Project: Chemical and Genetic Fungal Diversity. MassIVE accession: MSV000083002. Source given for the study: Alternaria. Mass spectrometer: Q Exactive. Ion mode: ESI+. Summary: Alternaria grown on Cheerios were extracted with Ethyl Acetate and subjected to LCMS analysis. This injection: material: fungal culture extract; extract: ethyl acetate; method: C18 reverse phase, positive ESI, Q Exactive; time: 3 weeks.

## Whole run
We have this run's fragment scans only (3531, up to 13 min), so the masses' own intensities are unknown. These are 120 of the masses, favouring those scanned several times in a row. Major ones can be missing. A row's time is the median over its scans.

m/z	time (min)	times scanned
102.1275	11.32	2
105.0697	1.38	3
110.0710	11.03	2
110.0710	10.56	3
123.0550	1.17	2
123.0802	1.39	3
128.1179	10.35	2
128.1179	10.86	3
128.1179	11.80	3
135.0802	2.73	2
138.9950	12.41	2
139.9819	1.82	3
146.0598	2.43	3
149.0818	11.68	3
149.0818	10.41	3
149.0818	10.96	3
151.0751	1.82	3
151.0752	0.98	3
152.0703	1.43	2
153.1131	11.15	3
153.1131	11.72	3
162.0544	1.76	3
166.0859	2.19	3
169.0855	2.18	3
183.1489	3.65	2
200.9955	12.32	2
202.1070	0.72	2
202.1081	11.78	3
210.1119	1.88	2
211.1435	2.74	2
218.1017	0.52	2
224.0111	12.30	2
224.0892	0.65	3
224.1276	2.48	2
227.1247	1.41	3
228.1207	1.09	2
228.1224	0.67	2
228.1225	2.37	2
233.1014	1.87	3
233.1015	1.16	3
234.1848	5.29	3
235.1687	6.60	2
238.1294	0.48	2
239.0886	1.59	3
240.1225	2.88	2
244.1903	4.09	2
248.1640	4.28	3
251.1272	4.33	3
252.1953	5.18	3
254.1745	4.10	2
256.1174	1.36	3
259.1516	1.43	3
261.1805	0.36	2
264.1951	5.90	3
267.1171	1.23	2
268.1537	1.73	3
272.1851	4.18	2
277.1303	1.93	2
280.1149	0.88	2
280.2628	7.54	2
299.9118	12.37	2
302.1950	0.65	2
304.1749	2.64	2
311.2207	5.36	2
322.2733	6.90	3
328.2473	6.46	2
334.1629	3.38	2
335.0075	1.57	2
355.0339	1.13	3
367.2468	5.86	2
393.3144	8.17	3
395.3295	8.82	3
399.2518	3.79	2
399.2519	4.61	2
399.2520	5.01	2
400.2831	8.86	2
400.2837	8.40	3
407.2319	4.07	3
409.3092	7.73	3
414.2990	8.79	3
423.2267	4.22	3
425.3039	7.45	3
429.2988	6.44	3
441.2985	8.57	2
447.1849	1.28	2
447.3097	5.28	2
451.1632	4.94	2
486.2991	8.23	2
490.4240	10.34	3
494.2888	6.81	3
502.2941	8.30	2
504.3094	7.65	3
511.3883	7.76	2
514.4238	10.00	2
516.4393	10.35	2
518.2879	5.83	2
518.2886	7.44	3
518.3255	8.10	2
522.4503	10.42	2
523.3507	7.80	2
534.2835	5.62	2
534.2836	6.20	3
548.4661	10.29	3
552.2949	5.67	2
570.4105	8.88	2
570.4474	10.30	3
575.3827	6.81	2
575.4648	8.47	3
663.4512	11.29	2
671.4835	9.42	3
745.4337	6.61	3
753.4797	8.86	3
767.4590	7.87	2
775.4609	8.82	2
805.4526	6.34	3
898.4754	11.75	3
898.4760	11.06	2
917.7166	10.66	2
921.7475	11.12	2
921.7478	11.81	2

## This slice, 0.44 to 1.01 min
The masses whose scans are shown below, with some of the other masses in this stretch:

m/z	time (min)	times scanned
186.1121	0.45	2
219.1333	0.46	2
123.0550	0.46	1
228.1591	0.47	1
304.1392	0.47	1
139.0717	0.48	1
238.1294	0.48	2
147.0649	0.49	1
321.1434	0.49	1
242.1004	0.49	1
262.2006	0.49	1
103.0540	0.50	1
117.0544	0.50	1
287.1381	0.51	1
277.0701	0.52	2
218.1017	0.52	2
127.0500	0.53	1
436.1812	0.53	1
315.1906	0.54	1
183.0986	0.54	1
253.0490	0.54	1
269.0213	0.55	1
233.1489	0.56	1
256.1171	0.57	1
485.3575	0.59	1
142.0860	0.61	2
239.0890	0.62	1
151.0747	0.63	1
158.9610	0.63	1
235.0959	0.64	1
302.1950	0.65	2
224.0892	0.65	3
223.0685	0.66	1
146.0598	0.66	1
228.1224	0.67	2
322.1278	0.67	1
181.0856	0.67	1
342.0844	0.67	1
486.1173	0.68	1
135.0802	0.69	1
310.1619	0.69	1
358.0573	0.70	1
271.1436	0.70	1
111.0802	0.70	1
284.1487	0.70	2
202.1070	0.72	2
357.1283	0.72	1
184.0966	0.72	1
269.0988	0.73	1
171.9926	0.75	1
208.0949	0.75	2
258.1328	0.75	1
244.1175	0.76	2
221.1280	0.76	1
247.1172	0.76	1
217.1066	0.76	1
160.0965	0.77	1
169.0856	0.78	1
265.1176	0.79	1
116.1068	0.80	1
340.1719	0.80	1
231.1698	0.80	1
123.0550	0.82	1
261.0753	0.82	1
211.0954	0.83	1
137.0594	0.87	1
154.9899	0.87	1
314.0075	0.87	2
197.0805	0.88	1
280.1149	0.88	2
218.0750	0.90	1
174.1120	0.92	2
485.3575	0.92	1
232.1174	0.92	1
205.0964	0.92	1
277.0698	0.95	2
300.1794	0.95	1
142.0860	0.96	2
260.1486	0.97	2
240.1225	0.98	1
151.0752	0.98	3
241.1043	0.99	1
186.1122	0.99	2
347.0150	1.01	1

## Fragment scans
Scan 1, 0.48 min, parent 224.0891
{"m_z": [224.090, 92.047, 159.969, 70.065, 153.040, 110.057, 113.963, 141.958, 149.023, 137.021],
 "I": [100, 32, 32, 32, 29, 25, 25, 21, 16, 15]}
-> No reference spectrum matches. Formula: undetermined. Losses from the precursor: C5H8O4 to 92.047. Low-mass fragments fit 70.065 C4H8N+. Often a marker: 70.065 (proline immonium); isomers are possible.

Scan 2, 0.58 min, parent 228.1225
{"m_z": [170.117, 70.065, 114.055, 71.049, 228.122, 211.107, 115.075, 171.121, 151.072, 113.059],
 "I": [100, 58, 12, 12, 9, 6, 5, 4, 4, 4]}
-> The ion is C11H18NO4+.
Peak formulas, by exact mass:
- 70.065: C4H8N+
- 71.049: C4H7O+
- 114.055: C5H8NO2+
- 115.075: C6H11O2+
- 170.117: C9H16NO2+ (loss of C2H2O2)
- 228.122: C11H18NO4+ precursor

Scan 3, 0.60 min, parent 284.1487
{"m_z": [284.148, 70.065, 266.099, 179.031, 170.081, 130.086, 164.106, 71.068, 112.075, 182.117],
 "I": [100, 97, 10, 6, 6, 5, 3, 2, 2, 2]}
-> Tentative composition C14H22NO5+. Class: Carboxylic acids and derivatives.
Peak formulas, by exact mass:
- 70.065: C4H8N+
- 130.086: C6H12NO2+
- 170.081: C8H12NO3+
- 284.148: C14H22NO5+ precursor

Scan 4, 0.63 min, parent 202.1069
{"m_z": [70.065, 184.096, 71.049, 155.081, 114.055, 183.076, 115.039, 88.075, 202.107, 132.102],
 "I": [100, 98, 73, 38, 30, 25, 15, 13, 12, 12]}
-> The ion is C9H16NO4+.
Peak formulas, by exact mass:
- 70.065: C4H8N+
- 71.049: C4H7O+
- 88.075: C4H10NO+
- 114.055: C5H8NO2+ (loss of C4H8O2)
- 115.039: C5H7O3+ (loss of C4H9NO)
- 132.102: C6H14NO2+ (loss of C3H2O2)
- 184.096: C9H14NO3+ (loss of H2O)
- 202.107: C9H16NO4+ precursor

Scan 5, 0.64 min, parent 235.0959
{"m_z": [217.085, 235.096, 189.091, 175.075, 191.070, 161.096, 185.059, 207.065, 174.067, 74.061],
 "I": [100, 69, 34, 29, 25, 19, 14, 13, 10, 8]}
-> Ion C13H15O4+, likely [M+H]+ of C13H14O4; structure open.
Peak formulas, by exact mass:
- 161.096: C11H13O+ (loss of C2H2O3)
- 174.067: C11H10O2+•
- 175.075: C11H11O2+ (loss of C2H4O2)
- 185.059: C12H9O2+
- 189.091: C12H13O2+ (loss of CH2O2)
- 191.070: C11H11O3+ (loss of C2H4O)
- 207.065: C11H11O4+ (loss of C2H4)
- 217.085: C13H13O3+ (loss of H2O)
- 235.096: C13H15O4+ precursor

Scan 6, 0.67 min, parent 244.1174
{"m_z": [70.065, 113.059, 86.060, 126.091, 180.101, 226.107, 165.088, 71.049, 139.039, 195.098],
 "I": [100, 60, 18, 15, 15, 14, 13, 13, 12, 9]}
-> Ion C11H18NO5+, likely [M+H]+ of C11H17NO5; structure open.
Peak formulas, by exact mass:
- 70.065: C4H8N+
- 71.049: C4H7O+
- 86.060: C4H8NO+
- 113.059: C6H9O2+
- 126.091: C7H12NO+
- 139.039: C7H7O3+
- 180.101: C10H14NO2+ (loss of CH2O2 + H2O)
- 226.107: C11H16NO4+ (loss of H2O)

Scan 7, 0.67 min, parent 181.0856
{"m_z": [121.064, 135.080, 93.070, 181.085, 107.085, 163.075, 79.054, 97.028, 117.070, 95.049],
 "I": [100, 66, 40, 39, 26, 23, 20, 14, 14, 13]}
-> The ion is C10H13O3+.
Peak formulas, by exact mass:
- 79.054: C6H7+
- 93.070: C7H9+ (loss of C3H4O3)
- 95.049: C6H7O+ (loss of C4H6O2)
- 97.028: C5H5O2+ (loss of C5H8O)
- 107.085: C8H11+ (loss of C2H2O3)
- 117.070: C9H9+ (loss of CH2O2 + H2O)
- 121.064: C8H9O+ (loss of C2H4O2)
- 135.080: C9H11O+ (loss of CH2O2)
- 163.075: C10H11O2+ (loss of H2O)
- 181.085: C10H13O3+ precursor

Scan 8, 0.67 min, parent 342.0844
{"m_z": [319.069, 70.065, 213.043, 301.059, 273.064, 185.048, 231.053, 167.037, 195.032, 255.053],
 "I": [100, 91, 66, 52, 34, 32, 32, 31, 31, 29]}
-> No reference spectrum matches. Formula: undetermined. Losses from the precursor: C5H7NO3 to 213.043. Low-mass fragments fit 70.065 C4H8N+. Often a marker: 70.065 (proline immonium); isomers are possible.

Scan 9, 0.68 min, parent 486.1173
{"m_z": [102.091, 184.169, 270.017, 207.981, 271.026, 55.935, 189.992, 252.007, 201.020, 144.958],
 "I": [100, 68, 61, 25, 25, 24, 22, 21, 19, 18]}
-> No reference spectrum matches. Formula: undetermined. Low-mass fragments fit 102.091 C5H12NO+.

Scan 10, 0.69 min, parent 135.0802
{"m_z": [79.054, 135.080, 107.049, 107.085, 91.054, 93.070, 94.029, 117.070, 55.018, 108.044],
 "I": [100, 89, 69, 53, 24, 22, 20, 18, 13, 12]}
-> The ion is C9H11O+.
Peak formulas, by exact mass:
- 55.018: C3H3O+ (loss of C6H8)
- 79.054: C6H7+ (loss of C3H4O)
- 91.054: C7H7+ (loss of C2H4O)
- 93.070: C7H9+ (loss of C2H2O)
- 107.049: C7H7O+ (loss of C2H4)
- 107.085: C8H11+ (loss of CO)
- 117.070: C9H9+ (loss of H2O)
- 135.080: C9H11O+ precursor

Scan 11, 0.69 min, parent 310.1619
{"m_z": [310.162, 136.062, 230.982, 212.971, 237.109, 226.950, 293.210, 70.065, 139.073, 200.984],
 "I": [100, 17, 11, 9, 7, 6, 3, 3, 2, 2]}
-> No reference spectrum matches. Formula: undetermined. Low-mass fragments fit 136.062 C5H6N5+, 70.065 C4H8N+. Often a marker: 136.062 (protonated adenine), 70.065 (proline immonium); isomers are possible.

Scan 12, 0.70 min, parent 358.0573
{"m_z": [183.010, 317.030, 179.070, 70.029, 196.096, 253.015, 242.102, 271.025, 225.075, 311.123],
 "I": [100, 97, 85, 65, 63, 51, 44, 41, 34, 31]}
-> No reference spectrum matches. Formula: undetermined. Low-mass fragments fit 70.029 C3H4NO+.

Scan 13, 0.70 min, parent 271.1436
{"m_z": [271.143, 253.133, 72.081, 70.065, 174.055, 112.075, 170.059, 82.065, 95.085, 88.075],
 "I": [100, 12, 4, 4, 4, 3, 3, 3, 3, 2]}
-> Ion C16H19N2O2+, likely [M+H]+ of C16H18N2O2; structure open.
Peak formulas, by exact mass:
- 70.065: C4H8N+
- 72.081: C4H10N+
- 82.065: C5H8N+
- 88.075: C4H10NO+
- 95.085: C7H11+
- 112.075: C6H10NO+
- 170.059: C11H8NO+
- 174.055: C10H8NO2+ (loss of C6H11N)
- 253.133: C16H17N2O+ (loss of H2O)
- 271.143: C16H19N2O2+ precursor

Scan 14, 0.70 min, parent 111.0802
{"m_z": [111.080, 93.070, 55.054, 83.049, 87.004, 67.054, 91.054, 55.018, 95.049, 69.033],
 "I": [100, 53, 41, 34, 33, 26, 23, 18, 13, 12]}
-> The ion is C7H11O+.
Peak formulas, by exact mass:
- 55.018: C3H3O+ (loss of C4H8)
- 55.054: C4H7+ (loss of C3H4O)
- 67.054: C5H7+ (loss of C2H4O)
- 69.033: C4H5O+ (loss of C3H6)
- 83.049: C5H7O+ (loss of C2H4)
- 93.070: C7H9+ (loss of H2O)
- 95.049: C6H7O+ (loss of CH4)
- 111.080: C7H11O+ precursor

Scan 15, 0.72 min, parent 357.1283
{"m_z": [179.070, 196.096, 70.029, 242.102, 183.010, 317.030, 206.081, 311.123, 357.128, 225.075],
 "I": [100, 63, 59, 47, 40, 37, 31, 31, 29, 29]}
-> Tentative composition C15H21N2O8+.
Peak formulas, by exact mass:
- 70.029: C3H4NO+
- 179.070: C10H11O3+
- 196.096: C10H14NO3+
- 206.081: C11H12NO3+
- 225.075: C11H13O5+
- 242.102: C11H16NO5+
- 311.123: C14H19N2O6+ (loss of CH2O2)
- 357.128: C15H21N2O8+ precursor

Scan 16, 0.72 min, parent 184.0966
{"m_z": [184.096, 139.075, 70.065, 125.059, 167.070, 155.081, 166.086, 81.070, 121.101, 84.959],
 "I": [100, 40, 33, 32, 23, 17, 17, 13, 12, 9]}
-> Ion C9H14NO3+, likely [M+H]+ of C9H13NO3; structure open.
Structure candidates for C9H13NO3 [M+H]+, most likely first:
- 0.19 3-Aipta, CC(=O)C1=C(O)C(C(C)C)NC1=O
- 0.81 something else
Peak formulas, by exact mass:
- 70.065: C4H8N+
- 81.070: C6H9+
- 125.059: C7H9O2+ (loss of C2H5NO)
- 139.075: C8H11O2+ (loss of CH3NO)
- 166.086: C9H12NO2+ (loss of H2O)
- 167.070: C9H11O3+ (loss of NH3)
- 184.096: C9H14NO3+ precursor

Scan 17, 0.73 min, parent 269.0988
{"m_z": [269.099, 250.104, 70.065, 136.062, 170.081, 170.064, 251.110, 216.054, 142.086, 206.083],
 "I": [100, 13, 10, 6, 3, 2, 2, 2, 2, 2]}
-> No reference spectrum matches. Formula: undetermined. Low-mass fragments fit 136.062 C5H6N5+. Often a marker: 136.062 (protonated adenine); isomers are possible.

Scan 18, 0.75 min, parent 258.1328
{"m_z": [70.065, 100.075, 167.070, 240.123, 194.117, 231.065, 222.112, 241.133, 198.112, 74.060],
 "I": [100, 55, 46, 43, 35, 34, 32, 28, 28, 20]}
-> Ion C12H20NO5+, likely [M+H]+ of C12H19NO5; structure open.
Peak formulas, by exact mass:
- 70.065: C4H8N+
- 74.060: C3H8NO+
- 100.075: C5H10NO+
- 167.070: C9H11O3+ (loss of C3H9NO2)
- 194.117: C11H16NO2+ (loss of CH2O2 + H2O)
- 198.112: C10H16NO3+ (loss of C2H4O2)
- 222.112: C12H16NO3+ (loss of 2 H2O)
- 240.123: C12H18NO4+ (loss of H2O)

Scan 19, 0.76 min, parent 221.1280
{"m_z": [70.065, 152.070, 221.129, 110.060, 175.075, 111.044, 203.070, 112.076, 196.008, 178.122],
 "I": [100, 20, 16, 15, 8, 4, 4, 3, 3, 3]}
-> Ion C12H17N2O2+, likely [M+H]+ of C12H16N2O2; structure open.
Structure candidates for C12H16N2O2 [M+H]+, most likely first:
- 0.10 N-(2-hydroxyphenyl)-2-pyrrolidin-2-ylacetamide, O=C(CC1CCCN1)Nc1ccccc1O
- 0.90 something else
Peak formulas, by exact mass:
- 70.065: C4H8N+
- 110.060: C6H8NO+
- 152.070: C8H10NO2+ (loss of C4H7N)
- 175.075: C11H11O2+ (loss of CH6N2)
- 221.129: C12H17N2O2+ precursor

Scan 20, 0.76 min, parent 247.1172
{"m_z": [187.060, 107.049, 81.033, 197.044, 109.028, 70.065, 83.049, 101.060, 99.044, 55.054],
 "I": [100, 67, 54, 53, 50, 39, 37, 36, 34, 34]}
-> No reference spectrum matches. Formula: undetermined. Losses from the precursor: C6H10O4 to 101.060. Low-mass fragments fit 101.060 C5H9O2+, 99.044 C5H7O2+, 83.049 C5H7O+, 81.033 C5H5O+, 70.065 C4H8N+, 55.054 C4H7+. Often a marker: 70.065 (proline immonium); isomers are possible.

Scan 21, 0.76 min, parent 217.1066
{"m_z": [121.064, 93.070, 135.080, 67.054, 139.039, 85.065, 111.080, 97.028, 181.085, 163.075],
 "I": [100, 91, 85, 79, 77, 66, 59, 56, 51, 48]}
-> Ion C10H17O5+, likely [M+H]+ of C10H16O5; structure open.
Structure candidates for C10H16O5 [M+H]+, most likely first:
- 0.17 Decarestrictine D, CC1CC(O)C=CC(O)C(O)CC(=O)O1
- 0.03 CC1CC2OC2C(O)CC(O)CC(=O)O1 (in silico)
- 0.80 something else
Peak formulas, by exact mass:
- 67.054: C5H7+
- 85.065: C5H9O+
- 93.070: C7H9+
- 97.028: C5H5O2+
- 111.080: C7H11O+
- 121.064: C8H9O+
- 135.080: C9H11O+
- 139.039: C7H7O3+
- 163.075: C10H11O2+ (loss of 3 H2O)
- 181.085: C10H13O3+ (loss of 2 H2O)

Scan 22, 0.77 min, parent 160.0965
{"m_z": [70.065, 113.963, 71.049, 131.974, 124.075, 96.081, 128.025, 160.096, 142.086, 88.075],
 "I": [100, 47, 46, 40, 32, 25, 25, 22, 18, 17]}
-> Ion C7H14NO3+, likely [M+H]+ of C7H13NO3; structure open.
Peak formulas, by exact mass:
- 70.065: C4H8N+ (loss of C3H6O3)
- 71.049: C4H7O+ (loss of C3H7NO2)
- 88.075: C4H10NO+ (loss of C3H4O2)
- 96.081: C6H10N+ (loss of CH2O2 + H2O)
- 124.075: C7H10NO+ (loss of 2 H2O)
- 142.086: C7H12NO2+ (loss of H2O)
- 160.096: C7H14NO3+ precursor

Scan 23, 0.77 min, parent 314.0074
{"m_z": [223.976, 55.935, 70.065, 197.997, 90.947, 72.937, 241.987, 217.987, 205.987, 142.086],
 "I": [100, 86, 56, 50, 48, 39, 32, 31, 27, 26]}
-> Likely iron adduct ion: FeC11H14O7+.

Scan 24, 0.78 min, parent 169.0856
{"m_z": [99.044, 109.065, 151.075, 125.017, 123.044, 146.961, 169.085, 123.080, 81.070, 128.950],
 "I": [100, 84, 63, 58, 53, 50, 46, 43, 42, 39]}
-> Formula only (level 4): C9H12O3, [M+H]+.
Peak formulas, by exact mass:
- 81.070: C6H9+ (loss of C3H4O3)
- 99.044: C5H7O2+ (loss of C4H6O)
- 109.065: C7H9O+ (loss of C2H4O2)
- 123.044: C7H7O2+ (loss of C2H6O)
- 123.080: C8H11O+ (loss of CH2O2)
- 151.075: C9H11O2+ (loss of H2O)
- 169.085: C9H13O3+ precursor

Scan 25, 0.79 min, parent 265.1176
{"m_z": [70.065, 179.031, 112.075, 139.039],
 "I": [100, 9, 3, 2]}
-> The ion is C13H17N2O4+.
Peak formulas, by exact mass:
- 70.065: C4H8N+

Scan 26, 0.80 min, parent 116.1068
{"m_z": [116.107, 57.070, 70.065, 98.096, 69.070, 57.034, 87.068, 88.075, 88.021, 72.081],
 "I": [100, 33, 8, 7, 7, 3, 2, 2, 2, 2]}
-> The ion is C6H14NO+.
Peak formulas, by exact mass:
- 57.034: C3H5O+ (loss of C3H9N)
- 57.070: C4H9+ (loss of C2H5NO)
- 69.070: C5H9+ (loss of CH5NO)
- 70.065: C4H8N+ (loss of C2H6O)
- 72.081: C4H10N+ (loss of C2H4O)
- 88.075: C4H10NO+ (loss of C2H4)
- 98.096: C6H12N+ (loss of H2O)
- 116.107: C6H14NO+ precursor

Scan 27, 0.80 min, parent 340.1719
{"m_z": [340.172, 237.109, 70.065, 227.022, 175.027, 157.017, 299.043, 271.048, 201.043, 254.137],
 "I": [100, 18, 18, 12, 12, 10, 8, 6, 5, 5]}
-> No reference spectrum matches. Formula: undetermined. Low-mass fragments fit 70.065 C4H8N+. Often a marker: 70.065 (proline immonium); isomers are possible.

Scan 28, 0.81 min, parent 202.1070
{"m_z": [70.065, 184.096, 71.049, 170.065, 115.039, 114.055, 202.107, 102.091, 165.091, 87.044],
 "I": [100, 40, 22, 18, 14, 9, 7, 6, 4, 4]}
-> The ion is C9H16NO4+.
Peak formulas, by exact mass:
- 70.065: C4H8N+
- 71.049: C4H7O+
- 102.091: C5H12NO+
- 114.055: C5H8NO2+ (loss of C4H8O2)
- 115.039: C5H7O3+ (loss of C4H9NO)
- 184.096: C9H14NO3+ (loss of H2O)
- 202.107: C9H16NO4+ precursor

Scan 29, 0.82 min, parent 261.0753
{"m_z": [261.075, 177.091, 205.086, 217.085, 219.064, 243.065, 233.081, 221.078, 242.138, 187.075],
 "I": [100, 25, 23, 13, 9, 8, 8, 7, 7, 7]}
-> Level 4: C14H12O5 | [M+H]+.
Peak formulas, by exact mass:
- 177.091: C11H13O2+ (loss of C3O3)
- 187.075: C12H11O2+ (loss of C2H2O3)
- 205.086: C12H13O3+ (loss of C2O2)
- 217.085: C13H13O3+ (loss of CO2)
- 219.064: C12H11O4+ (loss of C2H2O)
- 233.081: C13H13O4+ (loss of CO)
- 243.065: C14H11O4+ (loss of H2O)
- 261.075: C14H13O5+ precursor

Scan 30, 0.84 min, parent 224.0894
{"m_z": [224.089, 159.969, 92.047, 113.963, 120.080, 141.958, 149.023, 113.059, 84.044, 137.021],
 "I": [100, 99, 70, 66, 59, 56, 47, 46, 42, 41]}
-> Tentative composition C9H15NNaO4+. This ion alone may not settle the call.
Peak formulas, by exact mass:
- 84.044: C4H6NO+
- 92.047: C4H7NNa+
- 113.059: C6H9O2+
- 120.080: C8H10N+
- 137.021: C5H6NaO3+ (loss of C4H9NO)
- 224.089: C9H15NNaO4+ precursor

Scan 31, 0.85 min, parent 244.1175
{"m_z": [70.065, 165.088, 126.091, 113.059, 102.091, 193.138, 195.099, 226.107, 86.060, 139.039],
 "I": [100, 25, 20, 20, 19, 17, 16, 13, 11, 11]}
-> Ion C11H18NO5+, likely [M+H]+ of C11H17NO5; structure open.
Peak formulas, by exact mass:
- 70.065: C4H8N+
- 86.060: C4H8NO+
- 102.091: C5H12NO+
- 113.059: C6H9O2+
- 126.091: C7H12NO+
- 139.039: C7H7O3+
- 226.107: C11H16NO4+ (loss of H2O)

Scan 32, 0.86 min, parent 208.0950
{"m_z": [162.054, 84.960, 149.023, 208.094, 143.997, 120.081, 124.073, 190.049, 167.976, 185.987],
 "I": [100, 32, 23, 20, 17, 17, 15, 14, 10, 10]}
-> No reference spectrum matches. Formula: undetermined. Losses from the precursor: C2H6O to 162.054. Low-mass fragments fit 120.081 C8H10N+. Often a marker: 120.081 (phenylalanine immonium); isomers are possible.

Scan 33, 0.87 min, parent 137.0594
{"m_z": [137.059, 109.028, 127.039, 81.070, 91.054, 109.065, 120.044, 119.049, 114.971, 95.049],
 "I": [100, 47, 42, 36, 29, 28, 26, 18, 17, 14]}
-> The ion is C8H9O2+.
Peak formulas, by exact mass:
- 81.070: C6H9+ (loss of C2O2)
- 91.054: C7H7+ (loss of CH2O2)
- 95.049: C6H7O+ (loss of C2H2O)
- 109.028: C6H5O2+ (loss of C2H4)
- 109.065: C7H9O+ (loss of CO)
- 119.049: C8H7O+ (loss of H2O)
- 137.059: C8H9O2+ precursor

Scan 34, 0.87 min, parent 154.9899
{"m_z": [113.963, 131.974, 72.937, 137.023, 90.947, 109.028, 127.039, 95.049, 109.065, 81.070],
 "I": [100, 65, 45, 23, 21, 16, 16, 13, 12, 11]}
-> Likely iron adduct ion: FeC4H7N2O+.

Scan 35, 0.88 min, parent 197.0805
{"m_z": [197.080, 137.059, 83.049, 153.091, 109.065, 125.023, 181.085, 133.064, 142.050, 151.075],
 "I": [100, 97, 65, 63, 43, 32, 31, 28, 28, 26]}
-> The ion is C10H13O4+.
Peak formulas, by exact mass:
- 83.049: C5H7O+
- 109.065: C7H9O+ (loss of C3H4O3)
- 125.023: C6H5O3+ (loss of C4H8O)
- 133.064: C9H9O+ (loss of CH2O2 + H2O)
- 137.059: C8H9O2+ (loss of C2H4O2)
- 151.075: C9H11O2+ (loss of CH2O2)
- 153.091: C9H13O2+ (loss of CO2)
- 197.080: C10H13O4+ precursor

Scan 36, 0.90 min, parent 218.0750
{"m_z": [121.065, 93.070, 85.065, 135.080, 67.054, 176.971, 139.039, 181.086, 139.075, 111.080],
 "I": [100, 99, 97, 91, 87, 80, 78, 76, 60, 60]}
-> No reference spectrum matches. Formula: undetermined.

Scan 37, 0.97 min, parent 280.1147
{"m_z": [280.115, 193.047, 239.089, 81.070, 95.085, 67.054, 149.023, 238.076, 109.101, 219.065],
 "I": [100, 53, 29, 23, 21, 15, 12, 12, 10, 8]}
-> Tentative composition C12H19NNaO5+. This ion alone may not settle the call.
Peak formulas, by exact mass:
- 67.054: C5H7+
- 81.070: C6H9+
- 95.085: C7H11+
- 109.101: C8H13+
- 149.023: C8H5O3+
- 193.047: C8H10NaO4+ (loss of C4H9NO)
- 239.089: C10H16NaO5+ (loss of C2H3N)
- 280.115: C12H19NNaO5+ precursor

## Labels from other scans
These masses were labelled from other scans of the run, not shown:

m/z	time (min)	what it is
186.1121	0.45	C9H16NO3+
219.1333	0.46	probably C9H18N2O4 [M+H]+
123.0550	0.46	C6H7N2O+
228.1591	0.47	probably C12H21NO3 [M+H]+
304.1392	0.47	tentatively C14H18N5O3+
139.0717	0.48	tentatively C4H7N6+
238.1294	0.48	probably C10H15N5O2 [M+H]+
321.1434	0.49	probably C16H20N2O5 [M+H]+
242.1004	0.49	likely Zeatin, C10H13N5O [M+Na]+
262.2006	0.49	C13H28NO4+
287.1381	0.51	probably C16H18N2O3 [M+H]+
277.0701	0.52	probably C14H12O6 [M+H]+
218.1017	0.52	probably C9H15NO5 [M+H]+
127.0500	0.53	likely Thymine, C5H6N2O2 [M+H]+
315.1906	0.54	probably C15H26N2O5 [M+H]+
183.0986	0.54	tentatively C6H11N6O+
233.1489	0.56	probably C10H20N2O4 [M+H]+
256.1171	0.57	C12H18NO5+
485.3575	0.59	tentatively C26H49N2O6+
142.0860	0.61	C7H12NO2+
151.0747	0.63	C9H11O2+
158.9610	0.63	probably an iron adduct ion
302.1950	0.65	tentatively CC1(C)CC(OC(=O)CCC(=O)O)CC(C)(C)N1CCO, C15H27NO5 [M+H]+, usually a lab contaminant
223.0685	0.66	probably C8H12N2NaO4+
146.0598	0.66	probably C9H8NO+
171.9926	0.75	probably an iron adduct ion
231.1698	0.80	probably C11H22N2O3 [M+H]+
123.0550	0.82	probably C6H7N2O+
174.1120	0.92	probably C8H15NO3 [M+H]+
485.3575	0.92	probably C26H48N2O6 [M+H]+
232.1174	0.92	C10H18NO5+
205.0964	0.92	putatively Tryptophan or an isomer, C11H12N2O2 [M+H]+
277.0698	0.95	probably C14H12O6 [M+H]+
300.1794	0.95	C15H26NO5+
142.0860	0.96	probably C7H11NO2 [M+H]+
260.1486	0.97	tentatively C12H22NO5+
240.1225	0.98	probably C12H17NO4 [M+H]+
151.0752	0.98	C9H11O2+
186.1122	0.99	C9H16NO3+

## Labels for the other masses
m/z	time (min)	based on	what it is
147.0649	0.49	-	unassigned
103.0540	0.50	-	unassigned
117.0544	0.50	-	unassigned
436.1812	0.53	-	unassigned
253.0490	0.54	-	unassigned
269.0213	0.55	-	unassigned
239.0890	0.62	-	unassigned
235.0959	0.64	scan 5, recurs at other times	probably C13H14O4 [M+H]+ (perhaps background, or a peak's tail)
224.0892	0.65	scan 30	tentatively C9H15NNaO4+
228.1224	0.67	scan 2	C11H18NO4+
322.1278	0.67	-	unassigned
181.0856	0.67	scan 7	C10H13O3+
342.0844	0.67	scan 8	unassigned
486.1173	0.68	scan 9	unassigned
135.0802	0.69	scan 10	C9H11O+
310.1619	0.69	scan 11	unassigned
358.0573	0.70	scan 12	unassigned
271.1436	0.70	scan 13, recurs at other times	probably C16H18N2O2 [M+H]+ (perhaps background, or a peak's tail)
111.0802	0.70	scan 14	C7H11O+
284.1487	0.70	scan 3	tentatively C14H22NO5+
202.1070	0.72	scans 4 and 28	C9H16NO4+
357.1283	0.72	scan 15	tentatively C15H21N2O8+
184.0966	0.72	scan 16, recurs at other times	probably C9H13NO3 [M+H]+ (perhaps background, or a peak's tail)
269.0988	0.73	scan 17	unassigned
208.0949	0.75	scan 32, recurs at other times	unassigned (perhaps background, or a peak's tail)
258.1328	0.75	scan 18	probably C12H19NO5 [M+H]+
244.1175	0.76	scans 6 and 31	probably C11H17NO5 [M+H]+
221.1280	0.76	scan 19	probably C12H16N2O2 [M+H]+
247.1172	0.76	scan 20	unassigned
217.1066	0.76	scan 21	probably C10H16O5 [M+H]+
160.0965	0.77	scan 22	probably C7H13NO3 [M+H]+
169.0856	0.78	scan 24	probably C9H12O3 [M+H]+
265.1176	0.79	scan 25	C13H17N2O4+
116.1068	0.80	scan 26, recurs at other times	C6H14NO+ (perhaps background, or a peak's tail)
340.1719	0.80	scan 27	unassigned
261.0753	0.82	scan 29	probably C14H12O5 [M+H]+
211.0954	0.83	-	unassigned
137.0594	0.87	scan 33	C8H9O2+
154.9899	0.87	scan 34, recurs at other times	probably an iron adduct ion (perhaps background, or a peak's tail)
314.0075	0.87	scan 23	probably an iron adduct ion
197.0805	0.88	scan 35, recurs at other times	C10H13O4+ (perhaps background, or a peak's tail)
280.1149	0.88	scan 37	tentatively C12H19NNaO5+
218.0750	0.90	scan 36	unassigned
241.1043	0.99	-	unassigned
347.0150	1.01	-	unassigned